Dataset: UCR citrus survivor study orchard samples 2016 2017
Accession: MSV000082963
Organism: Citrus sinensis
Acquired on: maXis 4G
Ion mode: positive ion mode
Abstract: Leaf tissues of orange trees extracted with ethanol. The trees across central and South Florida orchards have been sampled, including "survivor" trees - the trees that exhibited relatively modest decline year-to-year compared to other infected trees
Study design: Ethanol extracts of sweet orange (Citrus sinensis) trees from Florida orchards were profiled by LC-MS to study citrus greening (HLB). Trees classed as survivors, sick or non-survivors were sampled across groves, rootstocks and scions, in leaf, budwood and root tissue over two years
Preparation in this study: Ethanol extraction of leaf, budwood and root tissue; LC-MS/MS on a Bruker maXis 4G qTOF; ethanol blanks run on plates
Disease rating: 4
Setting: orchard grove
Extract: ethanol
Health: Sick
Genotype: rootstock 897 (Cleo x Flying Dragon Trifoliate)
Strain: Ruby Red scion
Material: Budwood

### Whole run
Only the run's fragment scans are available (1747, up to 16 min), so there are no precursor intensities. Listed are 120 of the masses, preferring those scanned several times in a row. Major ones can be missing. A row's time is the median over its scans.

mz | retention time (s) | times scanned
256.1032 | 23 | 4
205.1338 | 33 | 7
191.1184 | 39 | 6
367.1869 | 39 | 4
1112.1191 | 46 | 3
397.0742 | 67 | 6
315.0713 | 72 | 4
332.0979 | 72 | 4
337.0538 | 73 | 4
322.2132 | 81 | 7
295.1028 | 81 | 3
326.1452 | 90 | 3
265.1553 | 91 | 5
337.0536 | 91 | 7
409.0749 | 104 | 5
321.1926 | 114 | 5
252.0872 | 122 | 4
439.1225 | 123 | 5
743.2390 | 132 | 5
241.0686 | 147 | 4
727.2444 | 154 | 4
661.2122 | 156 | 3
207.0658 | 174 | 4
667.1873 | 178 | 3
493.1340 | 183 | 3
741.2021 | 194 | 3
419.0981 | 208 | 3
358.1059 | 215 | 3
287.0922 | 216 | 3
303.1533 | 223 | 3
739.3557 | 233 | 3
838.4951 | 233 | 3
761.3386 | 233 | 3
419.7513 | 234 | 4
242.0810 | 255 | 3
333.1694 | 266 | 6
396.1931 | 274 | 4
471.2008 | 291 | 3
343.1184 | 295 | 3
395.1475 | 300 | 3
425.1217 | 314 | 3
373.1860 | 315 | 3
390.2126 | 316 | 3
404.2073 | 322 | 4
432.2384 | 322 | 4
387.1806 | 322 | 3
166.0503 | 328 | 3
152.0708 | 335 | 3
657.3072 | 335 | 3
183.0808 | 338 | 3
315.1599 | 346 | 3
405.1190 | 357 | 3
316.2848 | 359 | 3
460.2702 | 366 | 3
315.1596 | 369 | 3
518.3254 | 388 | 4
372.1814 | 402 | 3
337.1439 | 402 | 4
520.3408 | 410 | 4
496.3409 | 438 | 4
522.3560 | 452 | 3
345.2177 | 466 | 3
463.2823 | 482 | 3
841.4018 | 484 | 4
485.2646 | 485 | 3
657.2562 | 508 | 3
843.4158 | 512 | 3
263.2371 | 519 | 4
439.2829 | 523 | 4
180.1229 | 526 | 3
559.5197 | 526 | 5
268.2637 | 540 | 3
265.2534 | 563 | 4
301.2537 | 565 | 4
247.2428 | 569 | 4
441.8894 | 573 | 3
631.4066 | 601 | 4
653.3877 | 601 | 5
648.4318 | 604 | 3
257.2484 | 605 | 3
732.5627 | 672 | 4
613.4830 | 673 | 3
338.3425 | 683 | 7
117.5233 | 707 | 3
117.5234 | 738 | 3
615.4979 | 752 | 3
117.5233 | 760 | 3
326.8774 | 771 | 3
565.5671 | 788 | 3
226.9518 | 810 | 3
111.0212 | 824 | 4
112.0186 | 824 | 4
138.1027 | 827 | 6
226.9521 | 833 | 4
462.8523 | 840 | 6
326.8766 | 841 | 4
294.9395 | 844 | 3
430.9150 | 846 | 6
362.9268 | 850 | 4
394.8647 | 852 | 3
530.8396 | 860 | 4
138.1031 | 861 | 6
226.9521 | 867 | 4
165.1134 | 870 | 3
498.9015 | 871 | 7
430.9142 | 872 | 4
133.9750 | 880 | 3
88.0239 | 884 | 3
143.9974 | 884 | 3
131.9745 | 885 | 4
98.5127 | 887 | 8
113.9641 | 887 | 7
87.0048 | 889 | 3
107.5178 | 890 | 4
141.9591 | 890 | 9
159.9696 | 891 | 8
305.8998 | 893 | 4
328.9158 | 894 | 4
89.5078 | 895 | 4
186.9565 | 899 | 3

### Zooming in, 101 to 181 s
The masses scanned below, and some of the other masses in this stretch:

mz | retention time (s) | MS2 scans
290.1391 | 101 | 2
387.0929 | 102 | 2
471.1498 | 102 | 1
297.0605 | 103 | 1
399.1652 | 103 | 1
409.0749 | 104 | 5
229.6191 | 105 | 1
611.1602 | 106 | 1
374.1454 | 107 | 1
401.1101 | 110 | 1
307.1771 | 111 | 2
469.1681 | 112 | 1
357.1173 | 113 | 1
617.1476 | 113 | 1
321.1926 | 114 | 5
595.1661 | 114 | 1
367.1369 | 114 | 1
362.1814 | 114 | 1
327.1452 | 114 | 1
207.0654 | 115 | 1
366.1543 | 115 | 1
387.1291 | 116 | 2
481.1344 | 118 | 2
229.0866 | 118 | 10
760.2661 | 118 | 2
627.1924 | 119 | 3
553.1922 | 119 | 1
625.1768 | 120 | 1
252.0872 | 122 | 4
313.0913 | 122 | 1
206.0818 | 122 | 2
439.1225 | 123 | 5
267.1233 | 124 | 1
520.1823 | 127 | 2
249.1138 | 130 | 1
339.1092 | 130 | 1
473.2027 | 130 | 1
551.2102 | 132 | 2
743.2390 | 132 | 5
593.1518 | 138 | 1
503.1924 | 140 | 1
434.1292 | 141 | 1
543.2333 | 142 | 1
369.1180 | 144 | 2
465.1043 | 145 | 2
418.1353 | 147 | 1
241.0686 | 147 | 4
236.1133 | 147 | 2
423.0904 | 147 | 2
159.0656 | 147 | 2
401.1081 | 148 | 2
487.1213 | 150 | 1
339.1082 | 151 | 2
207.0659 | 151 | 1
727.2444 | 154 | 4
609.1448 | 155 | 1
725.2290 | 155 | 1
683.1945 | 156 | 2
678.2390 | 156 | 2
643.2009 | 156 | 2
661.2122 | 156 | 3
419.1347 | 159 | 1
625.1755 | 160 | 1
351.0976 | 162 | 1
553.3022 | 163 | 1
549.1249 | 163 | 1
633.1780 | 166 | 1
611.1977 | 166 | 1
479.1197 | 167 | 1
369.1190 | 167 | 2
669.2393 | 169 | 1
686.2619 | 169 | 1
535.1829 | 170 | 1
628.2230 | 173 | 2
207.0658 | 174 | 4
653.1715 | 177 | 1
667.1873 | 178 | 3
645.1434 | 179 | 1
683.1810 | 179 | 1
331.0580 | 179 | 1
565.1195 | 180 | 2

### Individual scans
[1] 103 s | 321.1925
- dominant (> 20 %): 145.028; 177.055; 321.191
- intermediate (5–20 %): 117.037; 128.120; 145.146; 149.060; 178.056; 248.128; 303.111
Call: Ion C16H25N4O3+, likely [M+H]+ of C16H24N4O3; structure open. Class: Cinnamic acids and derivatives.
Chance of each structure for C16H24N4O3 [M+H]+:
CN=C(N)NCCCCNC(=O)C=Cc1ccc(O)c(OC)c1 (in silico) 20%
not listed 80%
Peak formulas, by exact mass:
321.191 precursor
177.055 C10H9O3+ (C6H16N4 lost)
149.060 C9H9O2+ (C7H16N4O lost)

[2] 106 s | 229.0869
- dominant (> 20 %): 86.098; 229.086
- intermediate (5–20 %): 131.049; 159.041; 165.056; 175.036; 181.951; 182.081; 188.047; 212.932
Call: Low-mass fragments fit 86.098 C5H12N+. No confident formula. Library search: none.

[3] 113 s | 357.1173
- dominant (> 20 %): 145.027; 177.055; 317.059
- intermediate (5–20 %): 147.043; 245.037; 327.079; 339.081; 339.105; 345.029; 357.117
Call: Ion C16H21O9+, likely [M+H]+ of C16H20O9; structure open. Class: Cinnamic acids and derivatives.
Chance of each structure for C16H20O9 [M+H]+:
Feruloyl Hexoside, COc1cc(C=CC(=O)OC2OC(CO)C(O)C(O)C2O)ccc1O 14%
6-O-Feruloylglucose, COc1cc(C=CC(=O)OCC(O)C(O)C(O)C(O)C=O)ccc1O 5%
HY-N2723, COc1cc(C=CC(=O)OCC2OC(O)C(O)C(O)C2O)ccc1O 4%
feruloyl glucose, COc1cc(C=CC(=O)C(=O)C(O)C(O)C(O)C(O)CO)ccc1O 3%
not listed 74%
Peak formulas, by exact mass:
357.117 precursor
177.055 C10H9O3+ (C6H12O6 lost)

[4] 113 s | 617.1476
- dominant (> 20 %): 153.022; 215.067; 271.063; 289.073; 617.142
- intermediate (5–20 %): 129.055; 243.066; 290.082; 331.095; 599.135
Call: Tentative composition C27H30NaO15+. This scan alone may not settle the call.
Peak formulas, by exact mass:
331.095 C19H16NaO4+
289.073 C15H13O6+
271.063 C15H11O5+
243.066 C14H11O4+
129.055 C6H9O3+

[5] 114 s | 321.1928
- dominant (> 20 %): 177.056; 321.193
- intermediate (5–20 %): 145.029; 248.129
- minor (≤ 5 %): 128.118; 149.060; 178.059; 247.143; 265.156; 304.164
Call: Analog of Feruloyl agmatine (COc1cc(C=CC(=O)NCCCCN=C(N)N)ccc1O); mass difference +14.0157, +CH2. Ion C16H25N4O3+, neutral C16H24N4O3. Reads as one more CH2 (methylated form or homolog). The formula is firmer than the structure.
Peak formulas, by exact mass:
321.193 precursor
248.129 C14H18NO3+ (C2H7N3 lost)
177.056 C10H9O3+ (C6H16N4 lost)
149.060 C9H9O2+ (C7H16N4O lost)
145.029 C9H5O2+ (C7H20N4O lost)
128.118 C6H14N3+ (C10H11NO3 lost)

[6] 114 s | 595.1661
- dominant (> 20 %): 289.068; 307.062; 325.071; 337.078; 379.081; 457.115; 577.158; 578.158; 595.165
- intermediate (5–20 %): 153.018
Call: The ion is C27H31O15+.
Peak formulas, by exact mass:
595.165 precursor
577.158 C27H29O14+ (H2O lost)
457.115 C23H21O10+ (C4H10O5 lost)
337.078 C12H17O11+
325.071 C18H13O6+
307.062 C18H11O5+
153.018 C7H5O4+

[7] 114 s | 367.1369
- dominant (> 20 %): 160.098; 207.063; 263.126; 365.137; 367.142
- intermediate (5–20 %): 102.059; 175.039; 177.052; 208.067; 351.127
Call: Low-mass fragments fit 160.098 C7H14NO3+. No confident formula. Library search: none.

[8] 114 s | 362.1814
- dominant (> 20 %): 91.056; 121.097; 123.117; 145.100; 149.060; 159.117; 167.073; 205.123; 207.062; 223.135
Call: The ion is C16H28NO8+. This scan alone may not settle the call.

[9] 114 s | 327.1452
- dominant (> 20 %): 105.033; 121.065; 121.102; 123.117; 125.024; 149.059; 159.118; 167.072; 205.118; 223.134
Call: Tentative composition C16H23O7+. This scan alone may not settle the call.

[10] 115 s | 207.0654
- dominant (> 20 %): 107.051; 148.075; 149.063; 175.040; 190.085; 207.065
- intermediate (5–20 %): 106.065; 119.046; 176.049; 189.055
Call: The ion is C11H11O4+.

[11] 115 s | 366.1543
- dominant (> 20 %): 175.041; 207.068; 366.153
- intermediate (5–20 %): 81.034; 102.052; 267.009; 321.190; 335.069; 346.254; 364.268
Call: Low-mass fragments fit 81.034 C5H5O+. No confident formula. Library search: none.

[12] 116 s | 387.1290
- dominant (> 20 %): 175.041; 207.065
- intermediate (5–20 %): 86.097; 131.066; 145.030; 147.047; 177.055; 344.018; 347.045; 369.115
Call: Precursor loses C6H12O6 to 207.065. Low-mass fragments fit 86.097 C5H12N+. No confident formula. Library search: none.

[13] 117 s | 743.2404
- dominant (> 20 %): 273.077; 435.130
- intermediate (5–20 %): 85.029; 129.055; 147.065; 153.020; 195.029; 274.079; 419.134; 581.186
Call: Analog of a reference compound (CC1OC(OC2C(Oc3cc(O)c4c(=O)cc(-c5ccc(O)cc5)oc4c3)OC(COC3OC(CO)C(O)C(O)C3O)C(O)C2O)C(O)C(O)C1O); mass difference +2.0157, +H2. Likely C33H42O19, observed as [M+H]+. The formula is firmer than the structure.
Peak formulas, by exact mass:
581.186 C27H33O14+ (C6H10O5 lost)
435.130 C21H23O10+
273.077 C15H13O5+
147.065 C6H11O4+
129.055 C6H9O3+
85.029 C4H5O2+

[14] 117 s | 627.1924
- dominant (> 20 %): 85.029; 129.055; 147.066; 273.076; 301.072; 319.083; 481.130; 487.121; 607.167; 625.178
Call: Ion C28H35O16+, likely [M+H]+ of C28H34O16; structure open.
Chance of each structure for C28H34O16 [M+H]+:
COc1cc(C2Oc3cc(O)cc(O)c3C(=O)C2OC2OC(COC3OC(C)C(O)C(O)C3O)C(O)C(O)C2O)ccc1O 20%
COc1ccc(C2Oc3cc(OC4OC(CO)C(O)C(O)C4OC4OC(C)C(O)C(O)C4O)cc(O)c3C(=O)C2O)cc1O 9%
not listed 71%
Peak formulas, by exact mass:
319.083 C16H15O7+
301.072 C16H13O6+
273.076 C15H13O5+
147.066 C6H11O4+
129.055 C6H9O3+
85.029 C4H5O2+

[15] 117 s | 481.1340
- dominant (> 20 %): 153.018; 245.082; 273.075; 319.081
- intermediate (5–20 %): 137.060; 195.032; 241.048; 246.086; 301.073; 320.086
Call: Ion C22H25O12+, likely [M+H]+ of C22H24O12; structure open. This scan alone may not settle the call.
Peak formulas, by exact mass:
319.081 C16H15O7+ (C6H10O5 lost)
301.073 C16H13O6+ (C6H12O6 lost)
273.075 C15H13O5+
245.082 C14H13O4+
137.060 C8H9O2+

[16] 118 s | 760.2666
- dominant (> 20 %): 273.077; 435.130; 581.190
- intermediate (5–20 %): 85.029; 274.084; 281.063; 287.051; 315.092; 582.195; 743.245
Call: Ion C33H46NO19+, likely [M+NH4]+ of C33H42O19; structure open. Class: Flavonoids.
Chance of each structure for C33H42O19 [M+NH4]+:
CC1OC(OCC2OC(Oc3cc(O)c4c(c3)OC(c3ccc(OC5OC(CO)C(O)C(O)C5O)cc3)CC4=O)C(O)C(O)C2O)C(O)C(O)C1O 16%
CC1OC(OC2C(Oc3cc(O)c4c(c3)OC(c3ccc(O)cc3)CC4=O)OC(CO)C(O)C2O)C(O)C(O)C1OC1OC(CO)C(O)C(O)C1O 11%
CC1OC(OC2C(Oc3cc(O)c4c(c3)OC(c3ccc(OC5OC(CO)C(O)C(O)C5O)cc3)CC4=O)OC(CO)C(O)C2O)C(O)C(O)C1O 9%
not listed 64%
Peak formulas, by exact mass:
743.245 C33H43O19+ (NH3 lost)
581.190 C27H33O14+ (C6H13NO5 lost)
435.130 C21H23O10+
315.092 C10H19O11+
274.084 C15H14O5+•
273.077 C15H13O5+
85.029 C4H5O2+

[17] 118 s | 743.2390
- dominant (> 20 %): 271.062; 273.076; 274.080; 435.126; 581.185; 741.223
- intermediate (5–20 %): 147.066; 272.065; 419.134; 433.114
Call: Ion C33H43O19+, likely [M+H]+ of C33H42O19; structure open. Class: Flavonoids.
Peak formulas, by exact mass:
581.185 C27H33O14+ (C6H10O5 lost)
433.114 C21H21O10+
419.134 C21H23O9+
273.076 C15H13O5+
271.062 C15H11O5+
147.066 C6H11O4+

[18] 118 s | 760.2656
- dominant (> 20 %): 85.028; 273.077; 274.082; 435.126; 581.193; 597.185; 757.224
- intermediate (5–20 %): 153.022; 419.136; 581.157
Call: Ion C33H46NO19+, likely [M+NH4]+ of C33H42O19; structure open.
Chance of each structure for C33H42O19 [M+NH4]+:
CC1OC(OC2C(Oc3cc(O)c4c(c3)OC(c3ccc(OC5OC(CO)C(O)C(O)C5O)cc3)CC4=O)OC(CO)C(O)C2O)C(O)C(O)C1O 20%
CC1OC(OCC2OC(Oc3cc(O)c4c(c3)OC(c3ccc(OC5OC(CO)C(O)C(O)C5O)cc3)CC4=O)C(O)C(O)C2O)C(O)C(O)C1O 9%
CC1OC(OC2C(Oc3cc(O)c4c(c3)OC(c3ccc(O)cc3)CC4=O)OC(CO)C(O)C2O)C(O)C(O)C1OC1OC(CO)C(O)C(O)C1O 4%
CC1OC(OC2C(Oc3cc(O)c4c(c3)OC(c3ccc(O)cc3)CC4=O)OC(CO)C(O)C2OC2OC(CO)C(O)C(O)C2O)C(O)C(O)C1O 4%
CC1OC(OCC2OC(Oc3cc(O)c4c(c3)OC(c3ccc(O)cc3)CC4=O)C(OC3OC(CO)C(O)C(O)C3O)C(O)C2O)C(O)C(O)C1O (in silico) 3%
not listed 60%
Peak formulas, by exact mass:
597.185 C27H33O15+ (C6H13NO4 lost)
581.193 C20H37O19+ (C13H9N lost)
419.136 C21H23O9+
273.077 C15H13O5+
85.028 C4H5O2+

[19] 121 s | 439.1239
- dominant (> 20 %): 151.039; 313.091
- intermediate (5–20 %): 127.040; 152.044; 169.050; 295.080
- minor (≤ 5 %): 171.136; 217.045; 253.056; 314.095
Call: Ion C20H23O11+, likely [M+H]+ of C20H22O11; structure open.
Chance of each structure for C20H22O11 [M+H]+:
COc1cc(C(=O)OCC2OC(Oc3cc(O)cc(O)c3)C(O)C(O)C2O)ccc1O 24%
COc1cc(C(=O)OCC2OC(Oc3c(C)occc3=O)C(O)C(O)C2O)ccc1O (in silico) 15%
not listed 61%
Peak formulas, by exact mass:
313.091 C14H17O8+ (C6H6O3 lost)
169.050 C8H9O4+
151.039 C8H7O3+
127.040 C6H7O3+

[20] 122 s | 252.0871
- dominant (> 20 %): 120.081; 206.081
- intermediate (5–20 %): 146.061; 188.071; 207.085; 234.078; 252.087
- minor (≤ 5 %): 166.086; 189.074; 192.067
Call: The ion is C12H14NO5+. Class: Carboxylic acids and derivatives.
Peak formulas, by exact mass:
252.087 precursor
234.078 C12H12NO4+ (H2O lost)
206.081 C11H12NO3+ (CH2O2 lost)
188.071 C11H10NO2+ (CH2O2 + H2O lost)
146.061 C9H8NO+ (C3H6O4 lost)
120.081 C8H10N+ (C4H4O5 lost)

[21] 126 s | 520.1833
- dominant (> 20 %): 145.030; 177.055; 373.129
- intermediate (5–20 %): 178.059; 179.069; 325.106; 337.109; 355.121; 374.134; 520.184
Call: Ion C25H30NO11+, likely [M+H]+ of C25H29NO11; structure open.
Chance of each structure for C25H29NO11 [M+H]+:
COc1cc(C(O)C(CO)Oc2ccc(C=CC(=O)NC(CCC(=O)O)C(=O)O)cc2OC)ccc1O (in silico) 21%
not listed 79%
Peak formulas, by exact mass:
520.184 precursor
373.129 C20H21O7+ (C5H9NO4 lost)
337.109 C20H17O5+ (C5H13NO6 lost)
177.055 C10H9O3+
145.030 C9H5O2+

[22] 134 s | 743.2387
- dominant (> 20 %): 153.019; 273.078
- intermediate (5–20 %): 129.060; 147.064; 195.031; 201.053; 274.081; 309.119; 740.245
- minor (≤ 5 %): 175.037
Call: Ion C33H43O19+, likely [M+H]+ of C33H42O19; structure open. Class: Flavonoids.
Chance of each structure for C33H42O19 [M+H]+:
CC1OC(OCC2OC(Oc3cc(O)c4c(c3)OC(c3ccc(OC5OC(CO)C(O)C(O)C5O)cc3)CC4=O)C(O)C(O)C2O)C(O)C(O)C1O 14%
CC1OC(OC2C(Oc3cc(O)c4c(c3)OC(c3ccc(OC5OC(CO)C(O)C(O)C5O)cc3)CC4=O)OC(CO)C(O)C2O)C(O)C(O)C1O 5%
CC1OC(OCC2OC(Oc3cc(O)c4c(c3)OC(c3ccc(O)cc3)CC4=O)C(OC3OC(CO)C(O)C(O)C3O)C(O)C2O)C(O)C(O)C1O (in silico) 4%
not listed 77%
Peak formulas, by exact mass:
309.119 C12H21O9+
273.078 C15H13O5+
153.019 C7H5O4+

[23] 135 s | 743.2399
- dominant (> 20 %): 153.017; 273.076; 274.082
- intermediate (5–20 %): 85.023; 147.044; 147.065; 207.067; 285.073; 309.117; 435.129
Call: Ion C33H43O19+, likely [M+H]+ of C33H42O19; structure open. Class: Flavonoids.
Chance of each structure for C33H42O19 [M+H]+:
CC1OC(OCC2OC(Oc3cc(O)c4c(c3)OC(c3ccc(OC5OC(CO)C(O)C(O)C5O)cc3)CC4=O)C(O)C(O)C2O)C(O)C(O)C1O 11%
CC1OC(OC2C(Oc3cc(O)c4c(c3)OC(c3ccc(O)cc3)CC4=O)OC(CO)C(O)C2O)C(OC2OC(CO)C(O)C(O)C2O)C(O)C1O 6%
CC1OC(OCC2OC(Oc3ccc(C4CC(=O)c5c(O)cc(OC6OC(CO)C(O)C(O)C6O)cc5O4)cc3)C(O)C(O)C2O)C(O)C(O)C1O 6%
CC1OC(OCC2OC(Oc3cc(O)c4c(c3)OC(c3ccc(O)cc3)CC4=O)C(O)C(O)C2OC2OC(CO)C(O)C(O)C2O)C(O)C(O)C1O (in silico) 3%
CC1OC(OCC2OC(Oc3cc(O)c4c(c3)OC(c3ccc(O)cc3)CC4=O)C(OC3OC(CO)C(O)C(O)C3O)C(O)C2O)C(O)C(O)C1O (in silico) 3%
not listed 71%
Peak formulas, by exact mass:
435.129 C21H23O10+
273.076 C15H13O5+
207.067 C11H11O4+
147.044 C9H7O2+

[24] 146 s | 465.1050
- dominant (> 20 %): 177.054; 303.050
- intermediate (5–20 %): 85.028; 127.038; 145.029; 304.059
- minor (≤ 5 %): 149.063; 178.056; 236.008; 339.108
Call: The ion is C21H21O12+.
Peak formulas, by exact mass:
304.059 C15H12O7+•
303.050 C15H11O7+ (C6H10O5 lost)
145.029 C9H5O2+
85.028 C4H5O2+

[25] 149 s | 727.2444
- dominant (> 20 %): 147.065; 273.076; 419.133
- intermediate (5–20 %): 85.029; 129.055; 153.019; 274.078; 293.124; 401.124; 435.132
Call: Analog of Theaflavanoside II (CC1OC(OC2C(Oc3cc(O)c4c(c3)OC(c3ccc(O)cc3)CC4=O)OC(COC3OCC(O)C(O)C3O)C(O)C2O)C(O)C(O)C1O); mass difference +14.0157, +CH2. Ion C33H43O18+, neutral C33H42O18. The formula is firmer than the structure.
Peak formulas, by exact mass:
435.132 C21H23O10+
401.124 C21H21O8+
293.124 C12H21O8+
273.076 C15H13O5+
153.019 C7H5O4+
129.055 C6H9O3+
85.029 C4H5O2+

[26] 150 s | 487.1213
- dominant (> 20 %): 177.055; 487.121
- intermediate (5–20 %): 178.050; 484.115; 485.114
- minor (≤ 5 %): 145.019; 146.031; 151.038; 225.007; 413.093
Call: The ion is C22H24NaO11+. Another ion of the same compound would help confirm this.

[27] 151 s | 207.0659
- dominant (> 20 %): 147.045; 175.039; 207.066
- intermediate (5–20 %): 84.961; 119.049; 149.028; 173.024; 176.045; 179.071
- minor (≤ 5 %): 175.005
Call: Sinapic acid, COc1cc(C=CC(=O)O)cc(OC)c1O or a close isomer (C11H12O5, [M+H-H2O]+).
Chance of each structure for C11H12O5 [M+H-H2O]+:
Sinapic acid, COc1cc(C=CC(=O)O)cc(OC)c1O 40%
not listed 60%
Peak formulas, by exact mass:
207.066 precursor
179.071 C10H11O3+ (CO lost)
175.039 C10H7O3+ (CH4O lost)
147.045 C9H7O2+ (C2H4O2 lost)
119.049 C8H7O+ (C3H4O3 lost)

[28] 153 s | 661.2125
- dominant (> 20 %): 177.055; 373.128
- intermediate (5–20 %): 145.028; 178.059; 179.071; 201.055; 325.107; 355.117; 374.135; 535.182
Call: The ion is C32H37O15+.
Peak formulas, by exact mass:
535.182 C26H31O12+ (C6H6O3 lost)
373.128 C20H21O7+
325.107 C19H17O5+
201.055 C12H9O3+
179.071 C10H11O3+
177.055 C10H9O3+
145.028 C9H5O2+

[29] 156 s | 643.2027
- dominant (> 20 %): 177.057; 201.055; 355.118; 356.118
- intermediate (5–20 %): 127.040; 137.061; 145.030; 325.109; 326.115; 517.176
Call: The ion is C32H35O14+. Another ion of the same compound would help confirm this.
Peak formulas, by exact mass:
355.118 C20H19O6+
326.115 C19H18O5+•
325.109 C19H17O5+
201.055 C12H9O3+
137.061 C8H9O2+
127.040 C6H7O3+

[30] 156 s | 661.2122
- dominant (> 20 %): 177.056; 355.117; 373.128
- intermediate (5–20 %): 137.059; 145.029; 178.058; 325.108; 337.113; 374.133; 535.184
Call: The ion is C32H37O15+.
Peak formulas, by exact mass:
535.184 C26H31O12+ (C6H6O3 lost)
373.128 C20H21O7+
355.117 C20H19O6+
337.113 C13H21O10+
325.108 C19H17O5+
177.056 C10H9O3+
145.029 C9H5O2+
137.059 C8H9O2+

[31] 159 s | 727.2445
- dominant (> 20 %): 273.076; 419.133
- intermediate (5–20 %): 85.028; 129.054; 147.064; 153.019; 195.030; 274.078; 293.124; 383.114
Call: Ion C33H43O18+, likely [M+H]+ of C33H42O18; structure open. Class: Flavonoids.
Chance of each structure for C33H42O18 [M+H]+:
Naringin 6''-rhamnoside, CC1OC(OCC2OC(Oc3cc(O)c4c(c3)OC(c3ccc(O)cc3)CC4=O)C(OC3OC(C)C(O)C(O)C3O)C(O)C2O)C(O)C(O)C1O 16%
CC1OC(OC2C(OC3C(Oc4cc(O)c5c(c4)OC(c4ccc(O)cc4)CC5=O)OC(CO)C(O)C3O)OC(C)C(O)C2O)C(O)C(O)C1O (in silico) 4%
not listed 80%
Peak formulas, by exact mass:
419.133 C21H23O9+
383.114 C21H19O7+
293.124 C12H21O8+
273.076 C15H13O5+
195.030 C9H7O5+
153.019 C7H5O4+
129.054 C6H9O3+
85.028 C4H5O2+

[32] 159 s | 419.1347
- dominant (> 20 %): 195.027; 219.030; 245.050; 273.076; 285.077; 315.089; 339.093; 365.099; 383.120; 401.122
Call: Ion C21H23O9+, likely [M+H]+ of C21H22O9; structure open. Some main peaks are unassigned, so the spectrum may be mixed.

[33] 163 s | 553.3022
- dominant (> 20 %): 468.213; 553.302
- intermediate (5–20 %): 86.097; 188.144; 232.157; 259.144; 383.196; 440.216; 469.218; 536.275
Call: Ion C30H41N4O6+, likely [M+H]+ of C30H40N4O6; structure open.
Peak formulas, by exact mass:
553.302 precursor
536.275 C30H38N3O6+ (NH3 lost)
468.213 C25H30N3O6+ (C5H11N lost)
383.196 C22H27N2O4+ (C8H14N2O2 lost)
259.144 C15H19N2O2+
232.157 C14H20N2O+•
188.144 C13H18N+
86.097 C5H12N+

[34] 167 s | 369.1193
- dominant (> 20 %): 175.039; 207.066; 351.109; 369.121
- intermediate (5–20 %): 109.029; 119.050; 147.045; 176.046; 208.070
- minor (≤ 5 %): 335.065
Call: The ion is C17H21O9+.
Peak formulas, by exact mass:
369.121 precursor
351.109 C17H19O8+ (H2O lost)
207.066 C11H11O4+ (C6H10O5 lost)
176.046 C10H8O3+•
175.039 C10H7O3+ (C7H14O6 lost)
147.045 C9H7O2+
119.050 C8H7O+
109.029 C6H5O2+

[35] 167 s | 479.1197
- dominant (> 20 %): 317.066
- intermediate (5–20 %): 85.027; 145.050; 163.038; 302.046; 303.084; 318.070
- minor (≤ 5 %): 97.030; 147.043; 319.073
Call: Tentative composition C22H23O12+. May be an in-source fragment.
Peak formulas, by exact mass:
317.066 C16H13O7+ (C6H10O5 lost)
145.050 C6H9O4+
97.030 C5H5O2+

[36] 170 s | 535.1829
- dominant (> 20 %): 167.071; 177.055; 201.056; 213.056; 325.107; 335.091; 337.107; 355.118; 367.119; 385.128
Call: Ion C26H31O12+, likely [M+H]+ of C26H30O12; structure open.
Chance of each structure for C26H30O12 [M+H]+:
Aegineoside, COc1cc(C2Oc3c(OC)cc(C=CC(=O)O)cc3C2CO)ccc1OC1OC(CO)C(O)C(O)C1O 20%
not listed 80%
Peak formulas, by exact mass:
385.128 C21H21O7+ (C5H10O5 lost)
367.119 C21H19O6+ (C5H12O6 lost)
355.118 C20H19O6+ (C6H12O6 lost)
337.107 C20H17O5+ (C6H14O7 lost)
325.107 C19H17O5+
213.056 C13H9O3+
201.056 C12H9O3+
177.055 C10H9O3+
167.071 C9H11O3+

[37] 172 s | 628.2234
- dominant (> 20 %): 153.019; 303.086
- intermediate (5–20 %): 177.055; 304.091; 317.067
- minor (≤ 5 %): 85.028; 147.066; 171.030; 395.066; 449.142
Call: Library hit: Hesperidin; C28H34O15; [M+NH4]+; COc1ccc(C2CC(=O)c3c(O)cc(OC4OC(COC5OC(C)C(O)C(O)C5O)C(O)C(O)C4O)cc3O2)cc1O. Could also be 7-[(2-O-alpha-L-Rhamnopyranosyl-beta-D-glucopyranosyl)oxy]-4',5-dihydroxy-3'-methoxyflavanone (COc1cc(C2CC(=O)c3c(O)cc(OC4OC(CO)C(O)C(O)C4OC4OC(C)C(O)C(O)C4O)cc3O2)ccc1O).
Peak formulas, by exact mass:
303.086 C16H15O6+
177.055 C10H9O3+
171.030 C7H7O5+
153.019 C7H5O4+
85.028 C4H5O2+

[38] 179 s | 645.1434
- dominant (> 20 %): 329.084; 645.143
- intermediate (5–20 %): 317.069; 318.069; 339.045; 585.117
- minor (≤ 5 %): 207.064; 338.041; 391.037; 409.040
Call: The ion is C28H30NaO16+.
Peak formulas, by exact mass:
645.143 precursor
391.037 C10H15O16+
338.041 C16H11NaO7+•
329.084 C12H18NaO9+
207.064 C9H12NaO4+

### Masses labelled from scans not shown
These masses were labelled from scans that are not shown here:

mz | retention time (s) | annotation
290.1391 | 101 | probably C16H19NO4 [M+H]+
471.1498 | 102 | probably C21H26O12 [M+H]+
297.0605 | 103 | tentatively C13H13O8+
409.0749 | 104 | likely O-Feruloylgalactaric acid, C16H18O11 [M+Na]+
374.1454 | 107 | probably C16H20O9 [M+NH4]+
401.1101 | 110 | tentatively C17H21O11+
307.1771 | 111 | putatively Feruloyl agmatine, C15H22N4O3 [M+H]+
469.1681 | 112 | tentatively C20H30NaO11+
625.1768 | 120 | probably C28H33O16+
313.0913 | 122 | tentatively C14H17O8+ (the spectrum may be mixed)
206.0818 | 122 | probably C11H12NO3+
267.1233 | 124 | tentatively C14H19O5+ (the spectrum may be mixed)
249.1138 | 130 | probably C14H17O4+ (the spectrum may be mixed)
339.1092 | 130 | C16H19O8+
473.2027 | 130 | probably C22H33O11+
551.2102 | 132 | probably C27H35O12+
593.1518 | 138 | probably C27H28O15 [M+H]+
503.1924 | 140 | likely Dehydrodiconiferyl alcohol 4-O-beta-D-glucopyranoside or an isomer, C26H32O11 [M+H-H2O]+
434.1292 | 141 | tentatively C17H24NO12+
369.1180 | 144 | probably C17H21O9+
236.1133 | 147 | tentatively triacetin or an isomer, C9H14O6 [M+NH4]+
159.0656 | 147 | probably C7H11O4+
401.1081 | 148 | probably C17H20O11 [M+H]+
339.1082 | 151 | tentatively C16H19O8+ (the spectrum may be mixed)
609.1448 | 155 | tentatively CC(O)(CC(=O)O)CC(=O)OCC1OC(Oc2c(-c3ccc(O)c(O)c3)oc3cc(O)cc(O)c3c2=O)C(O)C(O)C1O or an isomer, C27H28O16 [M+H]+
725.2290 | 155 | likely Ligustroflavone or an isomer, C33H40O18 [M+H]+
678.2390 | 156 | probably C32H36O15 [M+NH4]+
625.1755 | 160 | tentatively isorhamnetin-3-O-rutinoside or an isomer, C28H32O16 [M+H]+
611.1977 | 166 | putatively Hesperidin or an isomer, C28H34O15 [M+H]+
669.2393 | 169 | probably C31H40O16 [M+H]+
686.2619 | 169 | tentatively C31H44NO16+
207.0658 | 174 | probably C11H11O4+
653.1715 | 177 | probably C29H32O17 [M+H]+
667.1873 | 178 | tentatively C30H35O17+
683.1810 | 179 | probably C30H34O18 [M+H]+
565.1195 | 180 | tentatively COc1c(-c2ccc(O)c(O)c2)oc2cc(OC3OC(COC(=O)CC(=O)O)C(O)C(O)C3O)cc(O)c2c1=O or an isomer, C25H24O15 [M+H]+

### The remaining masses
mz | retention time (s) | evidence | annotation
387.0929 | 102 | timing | probably [M+H]+ of the molecule that gives 409.0749 (likely O-Feruloylgalactaric acid)
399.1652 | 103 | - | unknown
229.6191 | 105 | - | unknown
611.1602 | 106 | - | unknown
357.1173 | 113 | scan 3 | probably C16H20O9 [M+H]+
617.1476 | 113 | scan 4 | tentatively C27H30NaO15+
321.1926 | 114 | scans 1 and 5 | probably C16H24N4O3 [M+H]+
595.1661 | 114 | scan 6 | C27H31O15+
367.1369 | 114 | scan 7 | unknown
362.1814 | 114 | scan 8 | probably C16H28NO8+
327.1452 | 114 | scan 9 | tentatively C16H23O7+
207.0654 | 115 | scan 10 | probably C11H11O4+
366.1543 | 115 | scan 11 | unknown
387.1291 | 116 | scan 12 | unknown
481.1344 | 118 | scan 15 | probably C22H24O12 [M+H]+
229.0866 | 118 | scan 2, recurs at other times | unknown (perhaps background, or a peak's tail)
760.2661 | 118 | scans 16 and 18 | probably C33H42O19 [M+NH4]+
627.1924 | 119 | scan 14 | probably C28H34O16 [M+H]+
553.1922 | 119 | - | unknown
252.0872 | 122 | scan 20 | C12H14NO5+
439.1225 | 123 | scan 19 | probably C20H22O11 [M+H]+
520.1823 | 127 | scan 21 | probably C25H29NO11 [M+H]+
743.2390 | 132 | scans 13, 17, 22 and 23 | probably C33H42O19 [M+H]+
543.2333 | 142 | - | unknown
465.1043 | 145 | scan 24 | C21H21O12+
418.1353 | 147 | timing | probably [M+NH4]+ of the molecule that gives 401.1081 (C17H20O11)
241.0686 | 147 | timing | probably [M+Na]+ of the molecule that gives 236.1133 (tentatively triacetin or an isomer)
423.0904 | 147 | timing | probably [M+Na]+ of the molecule that gives 401.1081 (C17H20O11)
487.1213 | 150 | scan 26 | probably C22H24NaO11+
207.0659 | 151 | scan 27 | Sinapic acid or an isomer, C11H12O5 [M+H-H2O]+
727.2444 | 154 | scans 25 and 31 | probably C33H42O18 [M+H]+
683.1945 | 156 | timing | probably [M+Na]+ of the molecule that gives 678.2390 (C32H36O15)
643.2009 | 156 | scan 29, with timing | probably [M+H-H2O]+ of the molecule that gives 678.2390 (C32H36O15)
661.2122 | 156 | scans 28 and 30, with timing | probably [M+H]+ of the molecule that gives 678.2390 (C32H36O15)
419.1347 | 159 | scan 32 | probably C21H22O9 [M+H]+ (the spectrum may be mixed)
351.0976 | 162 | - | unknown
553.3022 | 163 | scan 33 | probably C30H40N4O6 [M+H]+
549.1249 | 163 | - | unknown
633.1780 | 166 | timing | probably [M+Na]+ of the molecule that gives 611.1977 (putatively Hesperidin or an isomer)
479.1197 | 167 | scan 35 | tentatively C22H23O12+
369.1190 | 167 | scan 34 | C17H21O9+
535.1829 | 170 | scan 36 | probably C26H30O12 [M+H]+
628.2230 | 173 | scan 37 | putatively Hesperidin or an isomer, C28H34O15 [M+NH4]+
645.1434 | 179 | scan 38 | C28H30NaO16+
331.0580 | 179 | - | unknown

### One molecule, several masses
- At 104 s, 2 masses probably come from one molecule, likely O-Feruloylgalactaric acid (C16H18O11): 409.0749 [M+Na]+ and 387.0929 [M+H]+.
- At 147 s, 2 masses probably come from one molecule, tentatively triacetin or an isomer (C9H14O6): 236.1133 [M+NH4]+ and 241.0686 [M+Na]+.
- At 148 s, 3 masses probably come from one molecule, C17H20O11: 401.1081 [M+H]+, 423.0904 [M+Na]+ and 418.1353 [M+NH4]+.
- At 156 s, 4 masses probably come from one molecule, C32H36O15: 678.2390 [M+NH4]+, 661.2122 [M+H]+, 683.1945 [M+Na]+ and 643.2009 [M+H-H2O]+.
- At 166 s, 2 masses probably come from one molecule, putatively Hesperidin or an isomer (C28H34O15): 611.1977 [M+H]+ and 633.1780 [M+Na]+.